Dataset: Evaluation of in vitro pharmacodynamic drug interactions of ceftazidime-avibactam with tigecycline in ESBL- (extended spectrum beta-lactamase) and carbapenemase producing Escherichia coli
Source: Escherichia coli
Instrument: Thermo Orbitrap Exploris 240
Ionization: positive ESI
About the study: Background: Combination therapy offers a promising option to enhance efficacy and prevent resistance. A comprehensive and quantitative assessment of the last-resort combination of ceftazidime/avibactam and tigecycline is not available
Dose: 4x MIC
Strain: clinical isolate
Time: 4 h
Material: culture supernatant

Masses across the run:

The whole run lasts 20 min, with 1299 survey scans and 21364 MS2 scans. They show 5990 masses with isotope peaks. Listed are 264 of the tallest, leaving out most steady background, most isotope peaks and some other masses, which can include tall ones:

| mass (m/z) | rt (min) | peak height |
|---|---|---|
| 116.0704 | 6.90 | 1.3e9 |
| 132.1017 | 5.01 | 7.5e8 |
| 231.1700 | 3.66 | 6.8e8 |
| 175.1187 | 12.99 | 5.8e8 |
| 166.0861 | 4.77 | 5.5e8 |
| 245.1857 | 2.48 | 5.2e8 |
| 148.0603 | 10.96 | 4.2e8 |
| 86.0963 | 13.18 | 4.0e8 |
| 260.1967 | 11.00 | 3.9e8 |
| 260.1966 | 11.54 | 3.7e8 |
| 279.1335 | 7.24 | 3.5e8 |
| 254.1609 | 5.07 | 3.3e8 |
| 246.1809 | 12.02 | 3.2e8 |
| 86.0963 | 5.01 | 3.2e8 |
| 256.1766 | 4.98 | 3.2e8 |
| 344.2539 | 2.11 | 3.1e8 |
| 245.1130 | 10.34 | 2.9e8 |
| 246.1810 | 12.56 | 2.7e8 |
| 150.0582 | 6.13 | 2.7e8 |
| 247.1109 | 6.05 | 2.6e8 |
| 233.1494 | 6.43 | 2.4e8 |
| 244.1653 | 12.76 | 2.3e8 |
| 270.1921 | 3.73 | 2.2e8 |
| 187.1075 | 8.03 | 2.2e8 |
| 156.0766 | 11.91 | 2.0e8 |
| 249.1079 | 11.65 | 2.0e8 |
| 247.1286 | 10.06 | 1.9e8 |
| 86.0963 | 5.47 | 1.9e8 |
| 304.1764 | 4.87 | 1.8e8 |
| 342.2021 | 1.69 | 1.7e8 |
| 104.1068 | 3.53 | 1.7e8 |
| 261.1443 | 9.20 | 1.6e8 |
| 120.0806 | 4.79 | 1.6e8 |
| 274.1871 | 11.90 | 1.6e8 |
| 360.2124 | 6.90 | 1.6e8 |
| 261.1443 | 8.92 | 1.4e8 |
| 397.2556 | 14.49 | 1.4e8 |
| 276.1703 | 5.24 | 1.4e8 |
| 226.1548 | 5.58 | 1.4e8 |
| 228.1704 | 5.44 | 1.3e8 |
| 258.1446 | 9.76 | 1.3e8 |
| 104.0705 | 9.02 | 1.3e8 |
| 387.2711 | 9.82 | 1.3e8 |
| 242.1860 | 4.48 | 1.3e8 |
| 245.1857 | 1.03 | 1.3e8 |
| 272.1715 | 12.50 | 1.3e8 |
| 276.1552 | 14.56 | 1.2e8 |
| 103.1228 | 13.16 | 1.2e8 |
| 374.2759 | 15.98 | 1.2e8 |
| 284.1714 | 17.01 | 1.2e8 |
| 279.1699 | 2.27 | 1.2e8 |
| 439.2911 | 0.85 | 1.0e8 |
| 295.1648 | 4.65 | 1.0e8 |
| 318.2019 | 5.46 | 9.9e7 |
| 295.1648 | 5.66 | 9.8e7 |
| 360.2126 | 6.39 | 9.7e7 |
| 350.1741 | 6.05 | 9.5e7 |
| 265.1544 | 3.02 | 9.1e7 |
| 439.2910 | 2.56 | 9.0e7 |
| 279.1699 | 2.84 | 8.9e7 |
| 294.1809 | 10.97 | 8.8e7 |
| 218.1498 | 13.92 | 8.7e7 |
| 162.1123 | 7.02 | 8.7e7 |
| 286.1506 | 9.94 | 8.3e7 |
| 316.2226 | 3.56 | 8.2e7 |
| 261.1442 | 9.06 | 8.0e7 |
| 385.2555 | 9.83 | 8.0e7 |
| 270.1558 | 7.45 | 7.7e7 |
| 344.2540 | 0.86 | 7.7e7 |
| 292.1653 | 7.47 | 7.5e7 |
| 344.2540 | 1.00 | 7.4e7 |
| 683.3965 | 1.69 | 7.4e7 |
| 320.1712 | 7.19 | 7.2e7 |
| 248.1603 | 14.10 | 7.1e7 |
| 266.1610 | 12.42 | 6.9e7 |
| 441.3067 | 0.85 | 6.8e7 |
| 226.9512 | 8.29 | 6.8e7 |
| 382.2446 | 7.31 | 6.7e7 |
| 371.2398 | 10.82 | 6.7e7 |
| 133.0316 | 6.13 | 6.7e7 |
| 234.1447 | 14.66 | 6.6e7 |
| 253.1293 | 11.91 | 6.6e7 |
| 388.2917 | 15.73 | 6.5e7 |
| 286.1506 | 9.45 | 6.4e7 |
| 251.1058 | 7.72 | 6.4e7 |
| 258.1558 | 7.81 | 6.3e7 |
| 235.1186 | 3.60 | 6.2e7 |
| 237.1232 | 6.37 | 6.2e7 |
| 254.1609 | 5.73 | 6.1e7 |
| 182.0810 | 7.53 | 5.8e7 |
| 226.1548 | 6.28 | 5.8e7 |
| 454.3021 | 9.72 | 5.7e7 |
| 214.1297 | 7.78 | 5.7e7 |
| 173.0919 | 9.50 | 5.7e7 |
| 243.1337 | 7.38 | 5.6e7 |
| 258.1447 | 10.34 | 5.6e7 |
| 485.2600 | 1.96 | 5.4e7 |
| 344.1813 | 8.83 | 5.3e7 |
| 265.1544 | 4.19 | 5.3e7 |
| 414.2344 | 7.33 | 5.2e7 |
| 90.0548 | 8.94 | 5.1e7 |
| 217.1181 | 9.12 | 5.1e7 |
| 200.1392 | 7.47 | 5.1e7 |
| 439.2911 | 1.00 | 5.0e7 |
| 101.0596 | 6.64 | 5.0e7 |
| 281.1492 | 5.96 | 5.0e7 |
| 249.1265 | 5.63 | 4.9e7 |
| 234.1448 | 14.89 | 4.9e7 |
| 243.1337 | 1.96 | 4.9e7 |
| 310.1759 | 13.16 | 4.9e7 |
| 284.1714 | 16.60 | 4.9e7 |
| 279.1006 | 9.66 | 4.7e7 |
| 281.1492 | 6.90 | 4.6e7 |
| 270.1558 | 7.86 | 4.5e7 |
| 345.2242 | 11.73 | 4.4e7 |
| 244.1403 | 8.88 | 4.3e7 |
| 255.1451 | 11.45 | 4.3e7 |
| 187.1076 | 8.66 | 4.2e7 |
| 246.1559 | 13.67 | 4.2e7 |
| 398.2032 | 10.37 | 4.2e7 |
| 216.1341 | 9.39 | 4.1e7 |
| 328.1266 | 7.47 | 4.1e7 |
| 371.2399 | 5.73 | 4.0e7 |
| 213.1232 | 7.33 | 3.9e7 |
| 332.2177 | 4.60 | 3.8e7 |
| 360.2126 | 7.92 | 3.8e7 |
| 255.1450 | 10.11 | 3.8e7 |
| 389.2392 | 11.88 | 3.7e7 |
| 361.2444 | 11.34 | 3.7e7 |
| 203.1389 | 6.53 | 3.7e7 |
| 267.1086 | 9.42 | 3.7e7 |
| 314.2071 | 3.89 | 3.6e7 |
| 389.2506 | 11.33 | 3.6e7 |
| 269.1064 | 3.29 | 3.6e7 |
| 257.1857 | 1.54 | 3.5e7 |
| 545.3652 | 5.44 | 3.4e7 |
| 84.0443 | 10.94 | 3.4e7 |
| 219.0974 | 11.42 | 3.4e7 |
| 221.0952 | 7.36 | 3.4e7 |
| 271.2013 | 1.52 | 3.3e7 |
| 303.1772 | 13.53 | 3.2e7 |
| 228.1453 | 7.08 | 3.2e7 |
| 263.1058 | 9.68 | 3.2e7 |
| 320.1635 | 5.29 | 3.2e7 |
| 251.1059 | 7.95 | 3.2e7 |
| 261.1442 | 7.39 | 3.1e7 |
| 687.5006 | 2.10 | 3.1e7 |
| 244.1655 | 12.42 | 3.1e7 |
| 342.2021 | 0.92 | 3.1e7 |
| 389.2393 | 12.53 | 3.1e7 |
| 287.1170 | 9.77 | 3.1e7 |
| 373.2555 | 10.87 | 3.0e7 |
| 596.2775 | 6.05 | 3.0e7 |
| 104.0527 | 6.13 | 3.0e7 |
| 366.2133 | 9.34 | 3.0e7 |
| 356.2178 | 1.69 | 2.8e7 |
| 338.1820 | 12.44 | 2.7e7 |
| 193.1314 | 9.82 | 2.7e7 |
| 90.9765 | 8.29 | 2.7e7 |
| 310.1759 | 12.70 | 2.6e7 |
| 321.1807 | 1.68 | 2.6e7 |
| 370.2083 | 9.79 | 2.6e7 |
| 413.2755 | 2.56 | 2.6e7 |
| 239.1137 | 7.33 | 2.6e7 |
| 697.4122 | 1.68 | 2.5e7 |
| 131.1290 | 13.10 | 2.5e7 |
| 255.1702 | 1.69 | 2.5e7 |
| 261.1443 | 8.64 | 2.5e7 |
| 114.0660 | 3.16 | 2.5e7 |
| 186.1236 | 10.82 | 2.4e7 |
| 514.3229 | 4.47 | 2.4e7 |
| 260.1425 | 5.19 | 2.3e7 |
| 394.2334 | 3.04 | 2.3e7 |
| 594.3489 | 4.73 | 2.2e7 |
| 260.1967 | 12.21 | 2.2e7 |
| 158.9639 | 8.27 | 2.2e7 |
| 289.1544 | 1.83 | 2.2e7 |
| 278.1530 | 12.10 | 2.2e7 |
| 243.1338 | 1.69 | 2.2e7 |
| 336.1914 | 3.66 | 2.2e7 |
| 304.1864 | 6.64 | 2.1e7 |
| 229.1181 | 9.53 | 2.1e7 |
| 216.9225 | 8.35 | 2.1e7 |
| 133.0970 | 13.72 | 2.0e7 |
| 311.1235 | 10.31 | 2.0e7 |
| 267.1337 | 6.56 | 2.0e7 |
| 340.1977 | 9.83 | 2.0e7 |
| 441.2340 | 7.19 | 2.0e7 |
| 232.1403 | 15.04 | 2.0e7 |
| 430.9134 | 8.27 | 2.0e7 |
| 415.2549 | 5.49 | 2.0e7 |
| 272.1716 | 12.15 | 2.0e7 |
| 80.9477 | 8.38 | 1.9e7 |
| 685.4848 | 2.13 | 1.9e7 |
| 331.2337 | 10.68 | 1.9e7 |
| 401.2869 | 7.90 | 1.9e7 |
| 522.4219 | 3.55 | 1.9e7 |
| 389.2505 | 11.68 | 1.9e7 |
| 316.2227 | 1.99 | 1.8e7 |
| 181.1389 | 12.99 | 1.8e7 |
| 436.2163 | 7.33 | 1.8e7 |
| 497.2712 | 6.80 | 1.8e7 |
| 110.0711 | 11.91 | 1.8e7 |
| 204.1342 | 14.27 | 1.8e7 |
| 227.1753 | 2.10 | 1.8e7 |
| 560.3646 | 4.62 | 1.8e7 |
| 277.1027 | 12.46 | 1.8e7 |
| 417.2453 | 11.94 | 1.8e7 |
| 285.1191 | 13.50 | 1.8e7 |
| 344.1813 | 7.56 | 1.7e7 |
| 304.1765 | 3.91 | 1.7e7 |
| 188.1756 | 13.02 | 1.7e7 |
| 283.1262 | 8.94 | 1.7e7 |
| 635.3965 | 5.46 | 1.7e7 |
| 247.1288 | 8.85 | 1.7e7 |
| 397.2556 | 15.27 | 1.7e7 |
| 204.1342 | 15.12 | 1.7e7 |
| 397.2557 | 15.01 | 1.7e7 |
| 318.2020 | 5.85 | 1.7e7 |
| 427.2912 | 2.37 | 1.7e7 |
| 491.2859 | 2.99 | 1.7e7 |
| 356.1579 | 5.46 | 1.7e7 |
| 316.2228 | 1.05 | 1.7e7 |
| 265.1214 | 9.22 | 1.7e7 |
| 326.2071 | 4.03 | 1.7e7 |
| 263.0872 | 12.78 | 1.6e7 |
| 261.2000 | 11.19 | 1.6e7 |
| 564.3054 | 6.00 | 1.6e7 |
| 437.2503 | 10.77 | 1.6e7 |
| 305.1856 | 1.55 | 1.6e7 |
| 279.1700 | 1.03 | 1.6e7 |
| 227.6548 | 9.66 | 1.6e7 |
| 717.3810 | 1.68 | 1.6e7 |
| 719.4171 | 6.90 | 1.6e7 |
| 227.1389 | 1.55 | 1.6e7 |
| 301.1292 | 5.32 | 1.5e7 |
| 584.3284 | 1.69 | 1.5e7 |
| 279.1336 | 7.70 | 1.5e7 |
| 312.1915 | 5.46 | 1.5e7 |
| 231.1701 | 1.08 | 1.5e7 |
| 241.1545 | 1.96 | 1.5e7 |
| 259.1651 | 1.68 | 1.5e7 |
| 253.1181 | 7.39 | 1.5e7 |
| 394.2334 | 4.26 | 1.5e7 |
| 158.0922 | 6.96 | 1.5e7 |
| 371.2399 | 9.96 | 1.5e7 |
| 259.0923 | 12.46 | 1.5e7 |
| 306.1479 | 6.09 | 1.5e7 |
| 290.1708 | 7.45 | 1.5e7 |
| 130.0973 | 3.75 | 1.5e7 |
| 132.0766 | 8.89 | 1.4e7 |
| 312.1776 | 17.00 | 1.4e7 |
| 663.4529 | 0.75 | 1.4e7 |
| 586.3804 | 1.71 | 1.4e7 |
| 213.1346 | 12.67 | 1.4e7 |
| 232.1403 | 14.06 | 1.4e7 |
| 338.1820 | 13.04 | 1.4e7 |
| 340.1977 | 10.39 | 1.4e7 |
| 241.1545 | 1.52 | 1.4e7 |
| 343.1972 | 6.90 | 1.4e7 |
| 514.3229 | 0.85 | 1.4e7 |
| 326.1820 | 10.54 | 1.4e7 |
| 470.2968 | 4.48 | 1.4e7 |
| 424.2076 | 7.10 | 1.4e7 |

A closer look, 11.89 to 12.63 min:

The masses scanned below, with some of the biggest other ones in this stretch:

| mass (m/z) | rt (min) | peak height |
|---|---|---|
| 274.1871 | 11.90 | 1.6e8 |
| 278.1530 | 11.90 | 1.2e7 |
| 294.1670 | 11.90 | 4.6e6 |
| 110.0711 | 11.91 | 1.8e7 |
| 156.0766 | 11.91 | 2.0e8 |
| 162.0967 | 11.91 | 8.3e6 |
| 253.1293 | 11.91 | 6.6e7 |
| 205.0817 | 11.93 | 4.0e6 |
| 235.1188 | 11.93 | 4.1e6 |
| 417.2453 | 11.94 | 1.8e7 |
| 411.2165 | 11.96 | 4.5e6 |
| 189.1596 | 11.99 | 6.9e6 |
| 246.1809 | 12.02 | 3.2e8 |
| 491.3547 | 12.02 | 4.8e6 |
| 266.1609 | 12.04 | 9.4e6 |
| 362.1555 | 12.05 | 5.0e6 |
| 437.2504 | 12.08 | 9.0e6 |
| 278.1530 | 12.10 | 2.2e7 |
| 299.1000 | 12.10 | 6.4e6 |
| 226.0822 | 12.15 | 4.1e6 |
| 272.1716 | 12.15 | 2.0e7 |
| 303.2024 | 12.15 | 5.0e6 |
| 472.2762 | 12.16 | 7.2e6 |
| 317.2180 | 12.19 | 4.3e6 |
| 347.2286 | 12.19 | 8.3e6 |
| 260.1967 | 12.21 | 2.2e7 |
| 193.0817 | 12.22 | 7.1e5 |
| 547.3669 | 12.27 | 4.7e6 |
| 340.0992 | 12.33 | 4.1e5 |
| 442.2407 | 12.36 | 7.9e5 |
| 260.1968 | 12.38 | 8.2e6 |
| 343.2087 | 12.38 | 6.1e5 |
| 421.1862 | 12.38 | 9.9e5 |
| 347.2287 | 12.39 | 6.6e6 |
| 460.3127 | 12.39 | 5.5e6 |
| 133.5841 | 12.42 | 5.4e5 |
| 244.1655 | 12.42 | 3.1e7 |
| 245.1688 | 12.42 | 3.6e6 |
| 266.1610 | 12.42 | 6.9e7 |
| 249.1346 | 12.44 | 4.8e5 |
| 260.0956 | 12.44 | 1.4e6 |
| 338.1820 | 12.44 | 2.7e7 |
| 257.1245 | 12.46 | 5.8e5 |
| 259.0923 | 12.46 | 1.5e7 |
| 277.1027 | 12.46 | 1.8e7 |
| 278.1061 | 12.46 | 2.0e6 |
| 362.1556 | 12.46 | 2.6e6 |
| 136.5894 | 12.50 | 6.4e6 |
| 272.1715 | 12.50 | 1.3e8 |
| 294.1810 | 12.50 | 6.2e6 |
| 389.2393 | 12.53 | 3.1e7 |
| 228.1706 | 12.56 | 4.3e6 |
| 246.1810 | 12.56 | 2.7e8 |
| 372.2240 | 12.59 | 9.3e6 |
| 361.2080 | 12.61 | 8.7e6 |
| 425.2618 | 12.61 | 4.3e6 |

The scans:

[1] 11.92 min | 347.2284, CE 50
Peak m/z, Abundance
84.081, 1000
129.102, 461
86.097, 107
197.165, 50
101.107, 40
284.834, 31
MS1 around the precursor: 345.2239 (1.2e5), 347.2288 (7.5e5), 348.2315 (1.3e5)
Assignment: Tentatively Lys-Leu-Ser, CC(C)CC(NC(=O)C(N)CCCCN)C(=O)NC(CO)C(=O)O or a related isomer (C15H30N4O5, [M+H]+). Confidence 0.51. Class: Polypeptides.
Fragment ions: 84.081 C5H10N+; 86.097 C5H12N+; 101.107 C5H13N2+; 129.102 C6H13N2O+; 197.165 C11H21N2O+
Structure candidates for C15H30N4O5 [M+H]+, most likely first: Lys-Leu-Ser, CC(C)CC(NC(=O)C(N)CCCCN)C(=O)NC(CO)C(=O)O, p=0.21; Lys-Ile-Ser, CCC(C)C(NC(=O)C(N)CCCCN)C(=O)NC(CO)C(=O)O, p=0.05; other, p=0.74

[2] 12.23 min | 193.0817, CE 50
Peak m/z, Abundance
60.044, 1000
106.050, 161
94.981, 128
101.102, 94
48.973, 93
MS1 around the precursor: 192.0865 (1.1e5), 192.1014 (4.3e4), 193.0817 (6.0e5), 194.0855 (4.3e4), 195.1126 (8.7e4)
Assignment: Composition C6H13N2O5+; not identified further. Confidence 0.97. Class: Carboxylic acids and derivatives.
Fragment ions: 60.044 C2H6NO+; 106.050 C3H8NO3+ loss of C3H5NO2
Structure candidates for C6H12N2O5 [M+H]+, most likely first: H-ser-ser-oh, NC(CO)C(=O)NC(CO)C(=O)O, p=0.37; other, p=0.63

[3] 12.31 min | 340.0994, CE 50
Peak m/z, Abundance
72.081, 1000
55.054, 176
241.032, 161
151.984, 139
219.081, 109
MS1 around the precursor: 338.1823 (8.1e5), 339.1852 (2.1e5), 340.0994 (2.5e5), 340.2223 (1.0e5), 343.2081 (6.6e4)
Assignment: C11H22N3O5S2+; most likely C11H21N3O5S2 as [M+H]+. No structure assigned. Confidence 1.00. Class: Carboxylic acids and derivatives.
Fragment ions: 55.054 C4H7+; 72.081 C4H10N+; 151.984 C3H6NO2S2+
Structure candidates for C11H21N3O5S2 [M+H]+, most likely first: CC(C)C(N)C(=O)NC(CSSCC(N)C(=O)O)C(=O)O (in silico), p=0.20; other, p=0.80

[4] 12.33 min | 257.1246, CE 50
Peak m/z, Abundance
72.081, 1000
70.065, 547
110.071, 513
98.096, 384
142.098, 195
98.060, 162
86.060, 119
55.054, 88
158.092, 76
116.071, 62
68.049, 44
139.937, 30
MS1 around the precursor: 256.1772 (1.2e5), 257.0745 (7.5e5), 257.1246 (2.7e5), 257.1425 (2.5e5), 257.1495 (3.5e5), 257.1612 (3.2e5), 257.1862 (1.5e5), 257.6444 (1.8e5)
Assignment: C10H17N4O4+; most likely C10H16N4O4 as [M+H]+. No structure assigned. Confidence 0.95. Class: Carboxylic acids and derivatives.
Fragment ions: 55.054 C4H7+; 68.049 C4H6N+; 70.065 C4H8N+; 72.081 C4H10N+; 86.060 C4H8NO+; 98.060 C5H8NO+; 98.096 C6H12N+; 110.071 C5H8N3+; 116.071 C5H10NO2+; 142.098 C6H12N3O+; 158.092 C6H12N3O2+ loss of C4H5NO2

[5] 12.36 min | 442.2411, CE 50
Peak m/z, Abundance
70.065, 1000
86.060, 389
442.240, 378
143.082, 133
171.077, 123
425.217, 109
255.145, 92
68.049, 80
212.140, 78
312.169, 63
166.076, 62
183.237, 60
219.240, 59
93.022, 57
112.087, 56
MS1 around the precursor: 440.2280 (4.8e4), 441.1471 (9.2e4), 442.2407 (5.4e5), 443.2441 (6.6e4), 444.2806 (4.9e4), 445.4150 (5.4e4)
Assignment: C18H32N7O6+; most likely C18H31N7O6 as [M+H]+. No structure assigned. Confidence 0.97. Class: Polypeptides.
Fragment ions: 68.049 C4H6N+; 70.065 C4H8N+; 86.060 C4H8NO+; 112.087 C5H10N3+; 143.082 C6H11N2O2+; 171.077 C7H11N2O3+; 255.145 C11H19N4O3+; 442.240 C18H32N7O6+ (precursor)
Structure candidates for C18H31N7O6 [M+H]+, most likely first: N=C(N)NCCCC(NC(=O)C1CCCN1C(=O)C1CC(O)CN1C(=O)CN)C(=O)O (in silico), p=0.06; N=C(N)NCCCC(NC(=O)C1CCCN1C(=O)CNC(=O)C1CC(O)CN1)C(=O)O (in silico), p=0.04; other, p=0.90

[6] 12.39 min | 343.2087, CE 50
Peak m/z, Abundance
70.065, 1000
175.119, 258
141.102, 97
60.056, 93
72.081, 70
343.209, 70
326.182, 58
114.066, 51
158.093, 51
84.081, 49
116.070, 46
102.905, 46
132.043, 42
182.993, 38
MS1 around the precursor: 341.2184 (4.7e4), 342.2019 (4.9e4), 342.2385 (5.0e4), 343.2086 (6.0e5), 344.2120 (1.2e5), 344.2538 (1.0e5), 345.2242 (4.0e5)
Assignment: C14H27N6O4+; most likely C14H26N6O4 as [M+H]+. No structure assigned. Confidence 0.99. Class: Polypeptides.
Fragment ions: 70.065 C4H8N+; 72.081 C4H10N+; 84.081 C5H10N+; 114.066 C4H8N3O+; 116.070 C5H10NO2+; 141.102 C7H13N2O+; 158.093 C6H12N3O2+; 175.119 C6H15N4O2+; 326.182 C14H24N5O4+ loss of NH3; 343.209 C14H27N6O4+ (precursor)

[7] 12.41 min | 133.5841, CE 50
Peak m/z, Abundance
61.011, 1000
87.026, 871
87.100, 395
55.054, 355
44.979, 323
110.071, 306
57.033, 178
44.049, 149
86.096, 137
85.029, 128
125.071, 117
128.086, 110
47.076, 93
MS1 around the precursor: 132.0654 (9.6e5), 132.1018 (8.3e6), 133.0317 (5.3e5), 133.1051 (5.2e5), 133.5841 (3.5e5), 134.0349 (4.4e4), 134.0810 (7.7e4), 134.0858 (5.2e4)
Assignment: Not annotated. The spectrum may be mixed.

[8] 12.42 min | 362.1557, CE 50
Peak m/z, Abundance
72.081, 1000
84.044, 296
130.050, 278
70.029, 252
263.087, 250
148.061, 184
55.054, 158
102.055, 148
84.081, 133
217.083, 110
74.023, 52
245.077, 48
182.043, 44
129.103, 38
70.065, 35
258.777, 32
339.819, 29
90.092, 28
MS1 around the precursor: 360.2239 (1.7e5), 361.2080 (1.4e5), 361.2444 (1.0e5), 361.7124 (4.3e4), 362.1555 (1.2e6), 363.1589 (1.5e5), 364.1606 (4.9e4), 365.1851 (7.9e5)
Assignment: Tentatively Val-Asp-Glu, CC(C)C(N)C(=O)NC(CC(=O)O)C(=O)NC(CCC(=O)O)C(=O)O or a related isomer (C14H23N3O8, [M+H]+). Confidence 0.53.
Fragment ions: 55.054 C4H7+; 70.029 C3H4NO+; 72.081 C4H10N+; 74.023 C2H4NO2+; 84.044 C4H6NO+; 84.081 C5H10N+; 102.055 C4H8NO2+; 130.050 C5H8NO3+; 148.061 C5H10NO4+; 217.083 C8H13N2O5+; 245.077 C9H13N2O6+; 263.087 C9H15N2O7+ loss of C5H9NO
Structure candidates for C14H23N3O8 [M+H]+, most likely first: Val-Asp-Glu, CC(C)C(N)C(=O)NC(CC(=O)O)C(=O)NC(CCC(=O)O)C(=O)O, p=0.26; CC(C)C(N)C(=O)NC(CC(=O)NC(CCC(=O)O)C(=O)O)C(=O)O (in silico), p=0.04; other, p=0.70

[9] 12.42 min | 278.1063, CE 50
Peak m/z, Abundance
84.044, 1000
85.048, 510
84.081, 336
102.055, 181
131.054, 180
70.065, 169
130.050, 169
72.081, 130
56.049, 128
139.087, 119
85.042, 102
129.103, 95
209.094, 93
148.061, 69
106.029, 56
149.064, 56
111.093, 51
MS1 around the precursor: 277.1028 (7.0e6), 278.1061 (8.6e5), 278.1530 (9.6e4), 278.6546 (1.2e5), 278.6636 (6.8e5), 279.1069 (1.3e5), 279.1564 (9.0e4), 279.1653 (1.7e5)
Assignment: Likely .gamma.-Glutamyl-L-glutamic Acid, NC(CCC(=O)NC(CCC(=O)O)C(=O)O)C(=O)O (C10H16N2O7, [M+H]+). Confidence 0.77. Class: Carboxylic acids and derivatives. The selected precursor is its M+1 isotope peak.

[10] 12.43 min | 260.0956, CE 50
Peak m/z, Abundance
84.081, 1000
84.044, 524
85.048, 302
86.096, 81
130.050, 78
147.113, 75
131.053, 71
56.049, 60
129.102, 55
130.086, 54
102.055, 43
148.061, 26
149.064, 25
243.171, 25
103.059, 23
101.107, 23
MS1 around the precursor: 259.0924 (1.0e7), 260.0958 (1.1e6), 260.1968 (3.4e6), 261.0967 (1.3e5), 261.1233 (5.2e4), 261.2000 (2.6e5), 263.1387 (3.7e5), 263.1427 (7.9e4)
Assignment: Composition C10H15N2O6+; not identified further. Confidence 0.94. Class: Carboxylic acids and derivatives. The selected precursor is its M+1 isotope peak. The spectrum may be mixed.

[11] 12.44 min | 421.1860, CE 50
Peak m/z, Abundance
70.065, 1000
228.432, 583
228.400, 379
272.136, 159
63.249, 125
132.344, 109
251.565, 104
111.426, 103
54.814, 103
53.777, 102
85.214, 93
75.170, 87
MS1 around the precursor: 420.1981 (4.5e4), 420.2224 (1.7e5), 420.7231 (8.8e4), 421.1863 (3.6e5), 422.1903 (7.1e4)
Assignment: Composition C15H29N6O6S+; not identified further. A better scan would help confirm this. Some main peaks are unassigned, so the spectrum may be mixed.

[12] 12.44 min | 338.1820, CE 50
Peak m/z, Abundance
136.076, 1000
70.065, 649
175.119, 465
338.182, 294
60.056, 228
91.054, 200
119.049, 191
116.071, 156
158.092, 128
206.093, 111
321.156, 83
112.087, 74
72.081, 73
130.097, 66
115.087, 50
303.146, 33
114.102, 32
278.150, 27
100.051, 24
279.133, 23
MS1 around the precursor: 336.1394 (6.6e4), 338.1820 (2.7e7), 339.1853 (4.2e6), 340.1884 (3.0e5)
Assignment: [M+H]+ of C15H23N5O4; probably Kyotorphin, N=C(N)NCCCC(NC(=O)C(N)Cc1ccc(O)cc1)C(=O)O or a near isomer. Confidence 0.82. Class: Carboxylic acids and derivatives.
Fragment ions: 70.065 C4H8N+; 72.081 C4H10N+; 91.054 C7H7+; 112.087 C5H10N3+; 115.087 C5H11N2O+; 116.071 C5H10NO2+; 119.049 C8H7O+; 130.097 C5H12N3O+; 136.076 C8H10NO+; 158.092 C6H12N3O2+; 175.119 C6H15N4O2+; 206.093 C10H12N3O2+; 321.156 C15H21N4O4+ loss of NH3; 338.182 C15H24N5O4+ (precursor)

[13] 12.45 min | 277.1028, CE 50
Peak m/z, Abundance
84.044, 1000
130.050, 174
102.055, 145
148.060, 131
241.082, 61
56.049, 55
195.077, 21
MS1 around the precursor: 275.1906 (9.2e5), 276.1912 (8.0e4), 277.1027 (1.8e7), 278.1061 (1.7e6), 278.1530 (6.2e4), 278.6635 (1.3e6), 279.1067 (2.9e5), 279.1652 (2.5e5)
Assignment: C10H17N2O7+; most likely C10H16N2O7 as [M+H]+. No structure assigned. Confidence 0.93. Class: Carboxylic acids and derivatives.
Fragment ions: 56.049 C3H6N+; 84.044 C4H6NO+; 102.055 C4H8NO2+; 130.050 C5H8NO3+; 148.060 C5H10NO4+; 241.082 C10H13N2O5+ loss of 2 H2O
Structure candidates for C10H16N2O7 [M+H]+, most likely first: Glu-glu, NC(CCC(=O)O)C(=O)NC(CCC(=O)O)C(=O)O, p=0.19; .gamma.-Glutamyl-L-glutamic Acid, NC(CCC(=O)NC(CCC(=O)O)C(=O)O)C(=O)O, p=0.04; other, p=0.77

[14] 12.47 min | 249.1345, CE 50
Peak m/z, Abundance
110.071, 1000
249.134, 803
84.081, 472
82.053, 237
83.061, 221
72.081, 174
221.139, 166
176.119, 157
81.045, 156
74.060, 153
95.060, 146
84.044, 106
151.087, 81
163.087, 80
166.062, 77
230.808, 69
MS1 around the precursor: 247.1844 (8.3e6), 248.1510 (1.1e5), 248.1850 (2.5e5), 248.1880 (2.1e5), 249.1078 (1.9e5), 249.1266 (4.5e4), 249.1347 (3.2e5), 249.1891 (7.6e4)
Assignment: C12H17N4O2+; most likely C12H16N4O2 as [M+H]+. No structure assigned. Confidence 0.76. The spectrum may be mixed.
Fragment ions: 72.081 C4H10N+; 74.060 C3H8NO+; 81.045 C4H5N2+; 83.061 C4H7N2+; 84.044 C4H6NO+; 84.081 C5H10N+; 95.060 C5H7N2+; 110.071 C5H8N3+; 151.087 C8H11N2O+ loss of C4H6N2O; 163.087 C9H11N2O+ loss of C3H6N2O; 166.062 C7H8N3O2+ loss of C5H9N; 176.119 C10H14N3+ loss of C2H3NO2; 249.134 C12H17N4O2+ (precursor)
Structure candidates for C12H16N4O2 [M+H]+, most likely first: Histidylproline diketopiperazine, O=C1NC(Cc2cnc[nH]2)C(=O)N2CCCCC12, p=0.34; O=C1NC2(CCCC2)C(=O)NC1Cc1cnc[nH]1 (in silico), p=0.08; other, p=0.58

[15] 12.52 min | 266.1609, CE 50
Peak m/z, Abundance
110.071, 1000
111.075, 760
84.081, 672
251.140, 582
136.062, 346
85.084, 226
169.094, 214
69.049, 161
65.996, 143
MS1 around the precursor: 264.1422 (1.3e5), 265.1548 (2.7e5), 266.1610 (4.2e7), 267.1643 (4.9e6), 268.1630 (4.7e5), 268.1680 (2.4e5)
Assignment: Elutes with scan 14, and the two masses fit one molecule, C12H16N4O2, as [M+H]+ there and [M+NH4]+ here. That would make the ion C12H20N5O2+.

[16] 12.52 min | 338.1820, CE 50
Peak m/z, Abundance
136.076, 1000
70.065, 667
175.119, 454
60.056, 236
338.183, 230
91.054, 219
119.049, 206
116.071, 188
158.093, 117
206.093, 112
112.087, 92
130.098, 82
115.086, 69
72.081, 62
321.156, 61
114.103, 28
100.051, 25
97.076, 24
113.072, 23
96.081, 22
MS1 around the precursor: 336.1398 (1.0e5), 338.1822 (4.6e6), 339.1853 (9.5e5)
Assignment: [M+H]+ of C15H23N5O4; probably Kyotorphin, N=C(N)NCCCC(NC(=O)C(N)Cc1ccc(O)cc1)C(=O)O or a near isomer. Confidence 0.82. Class: Carboxylic acids and derivatives.
Fragment ions: 70.065 C4H8N+; 72.081 C4H10N+; 91.054 C7H7+; 112.087 C5H10N3+; 115.086 C5H11N2O+; 116.071 C5H10NO2+; 119.049 C8H7O+; 130.098 C5H12N3O+; 136.076 C8H10NO+; 158.093 C6H12N3O2+; 175.119 C6H15N4O2+; 206.093 C10H12N3O2+; 321.156 C15H21N4O4+ loss of NH3; 338.183 C15H24N5O4+ (precursor)

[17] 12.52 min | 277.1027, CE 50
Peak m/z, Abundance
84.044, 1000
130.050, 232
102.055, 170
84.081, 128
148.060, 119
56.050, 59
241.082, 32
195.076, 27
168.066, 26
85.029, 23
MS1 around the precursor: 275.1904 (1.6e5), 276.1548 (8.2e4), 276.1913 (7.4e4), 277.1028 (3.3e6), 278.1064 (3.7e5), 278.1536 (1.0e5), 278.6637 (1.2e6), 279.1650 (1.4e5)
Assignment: Tentatively Glu-glu, NC(CCC(=O)O)C(=O)NC(CCC(=O)O)C(=O)O or a related isomer (C10H16N2O7, [M+H]+). Confidence 0.70. Class: Carboxylic acids and derivatives.
Fragment ions: 56.050 C3H6N+; 84.044 C4H6NO+; 84.081 C5H10N+; 102.055 C4H8NO2+; 130.050 C5H8NO3+; 148.060 C5H10NO4+

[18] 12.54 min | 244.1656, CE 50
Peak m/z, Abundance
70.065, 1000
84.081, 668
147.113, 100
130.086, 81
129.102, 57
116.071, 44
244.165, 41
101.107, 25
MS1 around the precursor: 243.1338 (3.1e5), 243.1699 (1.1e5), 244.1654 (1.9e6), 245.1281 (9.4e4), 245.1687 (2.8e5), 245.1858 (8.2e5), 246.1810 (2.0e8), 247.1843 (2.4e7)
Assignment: Tentatively Lysylproline, NCCCCC(N)C(=O)N1CCCC1C(=O)O or a related isomer (C11H21N3O3, [M+H]+). Confidence 0.50. Class: Carboxylic acids and derivatives.
Fragment ions: 70.065 C4H8N+; 84.081 C5H10N+; 116.071 C5H10NO2+; 129.102 C6H13N2O+; 130.086 C6H12NO2+; 147.113 C6H15N2O2+ loss of C5H7NO; 244.165 C11H22N3O3+ (precursor)
Structure candidates for C11H21N3O3 [M+H]+, most likely first: Lysylproline, NCCCCC(N)C(=O)N1CCCC1C(=O)O, p=0.17; prolyllysine, NCCCCC(NC(=O)C1CCCN1)C(=O)O, p=0.14; other, p=0.69

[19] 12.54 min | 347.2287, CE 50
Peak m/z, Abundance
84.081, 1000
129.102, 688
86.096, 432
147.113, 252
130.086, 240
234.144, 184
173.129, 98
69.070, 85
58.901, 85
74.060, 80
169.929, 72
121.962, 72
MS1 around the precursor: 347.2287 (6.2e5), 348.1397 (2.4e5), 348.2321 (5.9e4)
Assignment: Tentatively Lys-Leu-Ser, CC(C)CC(NC(=O)C(N)CCCCN)C(=O)NC(CO)C(=O)O or a related isomer (C15H30N4O5, [M+H]+). Confidence 0.51. Class: Polypeptides.
Fragment ions: 69.070 C5H9+; 74.060 C3H8NO+; 84.081 C5H10N+; 86.096 C5H12N+; 129.102 C6H13N2O+; 130.086 C6H12NO2+; 147.113 C6H15N2O2+; 173.129 C8H17N2O2+; 234.144 C9H20N3O4+
Structure candidates for C15H30N4O5 [M+H]+, most likely first: Lys-Leu-Ser, CC(C)CC(NC(=O)C(N)CCCCN)C(=O)NC(CO)C(=O)O, p=0.20; Lys-Ile-Ser, CCC(C)C(NC(=O)C(N)CCCCN)C(=O)NC(CO)C(=O)O, p=0.05; other, p=0.75

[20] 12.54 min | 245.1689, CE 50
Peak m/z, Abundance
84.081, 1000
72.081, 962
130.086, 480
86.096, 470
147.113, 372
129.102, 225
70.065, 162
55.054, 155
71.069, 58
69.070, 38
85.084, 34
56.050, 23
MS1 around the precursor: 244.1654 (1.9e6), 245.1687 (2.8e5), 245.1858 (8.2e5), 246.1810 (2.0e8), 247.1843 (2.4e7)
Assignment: C11H22N3O3+; most likely C11H21N3O3 as [M+H]+. No structure assigned. Confidence 0.92. Class: Carboxylic acids and derivatives. The selected precursor is its M+1 isotope peak. The spectrum may be mixed.

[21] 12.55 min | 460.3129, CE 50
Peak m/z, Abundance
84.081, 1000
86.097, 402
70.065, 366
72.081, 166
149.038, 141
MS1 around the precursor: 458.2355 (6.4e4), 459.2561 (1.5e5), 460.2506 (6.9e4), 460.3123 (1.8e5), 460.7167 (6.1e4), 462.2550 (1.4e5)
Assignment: Composition C21H42N5O6+; not identified further. A better scan would help confirm this. Confidence 0.98.
Fragment ions: 70.065 C4H8N+; 72.081 C4H10N+; 84.081 C5H10N+; 86.097 C5H12N+

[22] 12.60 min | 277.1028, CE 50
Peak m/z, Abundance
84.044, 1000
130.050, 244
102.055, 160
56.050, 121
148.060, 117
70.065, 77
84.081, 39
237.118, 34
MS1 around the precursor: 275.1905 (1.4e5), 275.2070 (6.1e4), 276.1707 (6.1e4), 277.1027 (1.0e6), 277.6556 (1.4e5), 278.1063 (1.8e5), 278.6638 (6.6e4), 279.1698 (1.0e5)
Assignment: Tentatively Glu-glu, NC(CCC(=O)O)C(=O)NC(CCC(=O)O)C(=O)O or a related isomer (C10H16N2O7, [M+H]+). Confidence 0.69. Class: Carboxylic acids and derivatives.
Fragment ions: 56.050 C3H6N+; 70.065 C4H8N+; 84.044 C4H6NO+; 102.055 C4H8NO2+; 130.050 C5H8NO3+; 148.060 C5H10NO4+

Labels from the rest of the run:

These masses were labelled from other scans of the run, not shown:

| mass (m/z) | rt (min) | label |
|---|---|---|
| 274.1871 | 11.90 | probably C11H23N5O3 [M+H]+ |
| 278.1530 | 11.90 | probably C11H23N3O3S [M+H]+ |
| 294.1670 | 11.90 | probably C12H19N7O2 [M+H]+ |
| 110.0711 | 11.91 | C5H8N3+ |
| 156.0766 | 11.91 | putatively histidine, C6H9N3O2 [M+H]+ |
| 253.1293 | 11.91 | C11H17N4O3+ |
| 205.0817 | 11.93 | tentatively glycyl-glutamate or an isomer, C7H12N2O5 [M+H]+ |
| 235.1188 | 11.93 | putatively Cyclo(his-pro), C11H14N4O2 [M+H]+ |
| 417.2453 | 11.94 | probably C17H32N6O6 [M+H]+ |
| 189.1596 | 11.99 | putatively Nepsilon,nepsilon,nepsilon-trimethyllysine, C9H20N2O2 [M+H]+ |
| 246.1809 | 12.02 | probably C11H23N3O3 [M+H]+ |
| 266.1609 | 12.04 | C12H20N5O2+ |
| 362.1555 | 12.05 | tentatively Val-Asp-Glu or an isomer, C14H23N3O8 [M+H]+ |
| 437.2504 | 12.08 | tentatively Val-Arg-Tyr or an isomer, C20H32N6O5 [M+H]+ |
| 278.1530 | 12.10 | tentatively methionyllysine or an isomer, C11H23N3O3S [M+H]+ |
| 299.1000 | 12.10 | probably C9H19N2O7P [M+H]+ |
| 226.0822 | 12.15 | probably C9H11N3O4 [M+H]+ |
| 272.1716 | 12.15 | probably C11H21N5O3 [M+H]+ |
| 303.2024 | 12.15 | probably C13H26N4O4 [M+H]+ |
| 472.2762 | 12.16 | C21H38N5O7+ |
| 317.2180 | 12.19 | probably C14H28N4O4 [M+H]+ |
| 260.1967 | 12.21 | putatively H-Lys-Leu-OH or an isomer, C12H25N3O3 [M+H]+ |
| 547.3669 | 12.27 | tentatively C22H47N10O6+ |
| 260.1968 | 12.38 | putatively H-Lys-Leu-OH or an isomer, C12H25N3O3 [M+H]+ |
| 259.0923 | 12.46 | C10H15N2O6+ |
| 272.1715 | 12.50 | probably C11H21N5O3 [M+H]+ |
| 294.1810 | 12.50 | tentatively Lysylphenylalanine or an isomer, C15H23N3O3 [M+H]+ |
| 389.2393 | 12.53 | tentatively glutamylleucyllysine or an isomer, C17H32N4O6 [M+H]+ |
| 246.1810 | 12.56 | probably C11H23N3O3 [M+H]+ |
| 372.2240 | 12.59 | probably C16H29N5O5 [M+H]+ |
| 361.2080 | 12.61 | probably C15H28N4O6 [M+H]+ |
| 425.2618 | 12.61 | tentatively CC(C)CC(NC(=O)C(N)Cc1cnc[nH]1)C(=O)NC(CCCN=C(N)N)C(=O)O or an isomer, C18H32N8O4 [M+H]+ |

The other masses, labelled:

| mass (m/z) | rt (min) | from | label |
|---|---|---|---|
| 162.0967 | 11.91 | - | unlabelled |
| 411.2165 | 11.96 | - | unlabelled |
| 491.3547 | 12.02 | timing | probably [2M+H]+ of the molecule that gives 246.1809 (C11H23N3O3) |
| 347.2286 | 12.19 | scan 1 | tentatively Lys-Leu-Ser or an isomer, C15H30N4O5 [M+H]+ |
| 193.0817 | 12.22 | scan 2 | C6H13N2O5+ |
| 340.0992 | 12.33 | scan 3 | probably C11H21N3O5S2 [M+H]+ |
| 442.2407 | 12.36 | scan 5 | probably C18H31N7O6 [M+H]+ |
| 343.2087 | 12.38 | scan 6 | probably C14H26N6O4 [M+H]+ |
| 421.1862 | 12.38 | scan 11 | probably C15H29N6O6S+ (the spectrum may be mixed) |
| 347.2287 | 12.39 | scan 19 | tentatively Lys-Leu-Ser or an isomer, C15H30N4O5 [M+H]+ |
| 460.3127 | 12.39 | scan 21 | probably C21H42N5O6+ |
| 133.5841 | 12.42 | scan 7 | unlabelled |
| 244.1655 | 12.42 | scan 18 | tentatively Lysylproline or an isomer, C11H21N3O3 [M+H]+ |
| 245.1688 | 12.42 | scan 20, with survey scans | probably an isotope peak of 244.1655 |
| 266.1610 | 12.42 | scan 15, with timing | probably [M+NH4]+ of the molecule that gives 249.1346 (C12H16N4O2) |
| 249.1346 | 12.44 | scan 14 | probably C12H16N4O2 [M+H]+ (the spectrum may be mixed) |
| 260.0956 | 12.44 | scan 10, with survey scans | probably an isotope peak of 259.0923 |
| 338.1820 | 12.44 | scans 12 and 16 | likely Kyotorphin or an isomer, C15H23N5O4 [M+H]+ |
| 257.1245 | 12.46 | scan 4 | probably C10H16N4O4 [M+H]+ |
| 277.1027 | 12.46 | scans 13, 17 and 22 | tentatively Glu-glu or an isomer, C10H16N2O7 [M+H]+ |
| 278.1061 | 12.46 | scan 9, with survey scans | probably an isotope peak of 277.1027 |
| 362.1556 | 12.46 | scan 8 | tentatively Val-Asp-Glu or an isomer, C14H23N3O8 [M+H]+ |
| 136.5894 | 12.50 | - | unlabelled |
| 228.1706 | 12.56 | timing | probably [M+H-H2O]+ of the molecule that gives 246.1810 (C11H23N3O3) |

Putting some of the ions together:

- At 12.02 min, 2 masses probably come from one molecule, C11H23N3O3: 246.1809 [M+H]+ and 491.3547 [2M+H]+.
- At 12.44 min, 2 masses probably come from one molecule, C12H16N4O2: 249.1346 [M+H]+ and 266.1610 [M+NH4]+.
- At 12.56 min, 2 masses probably come from one molecule, C11H23N3O3: 246.1810 [M+H]+ and 228.1706 [M+H-H2O]+.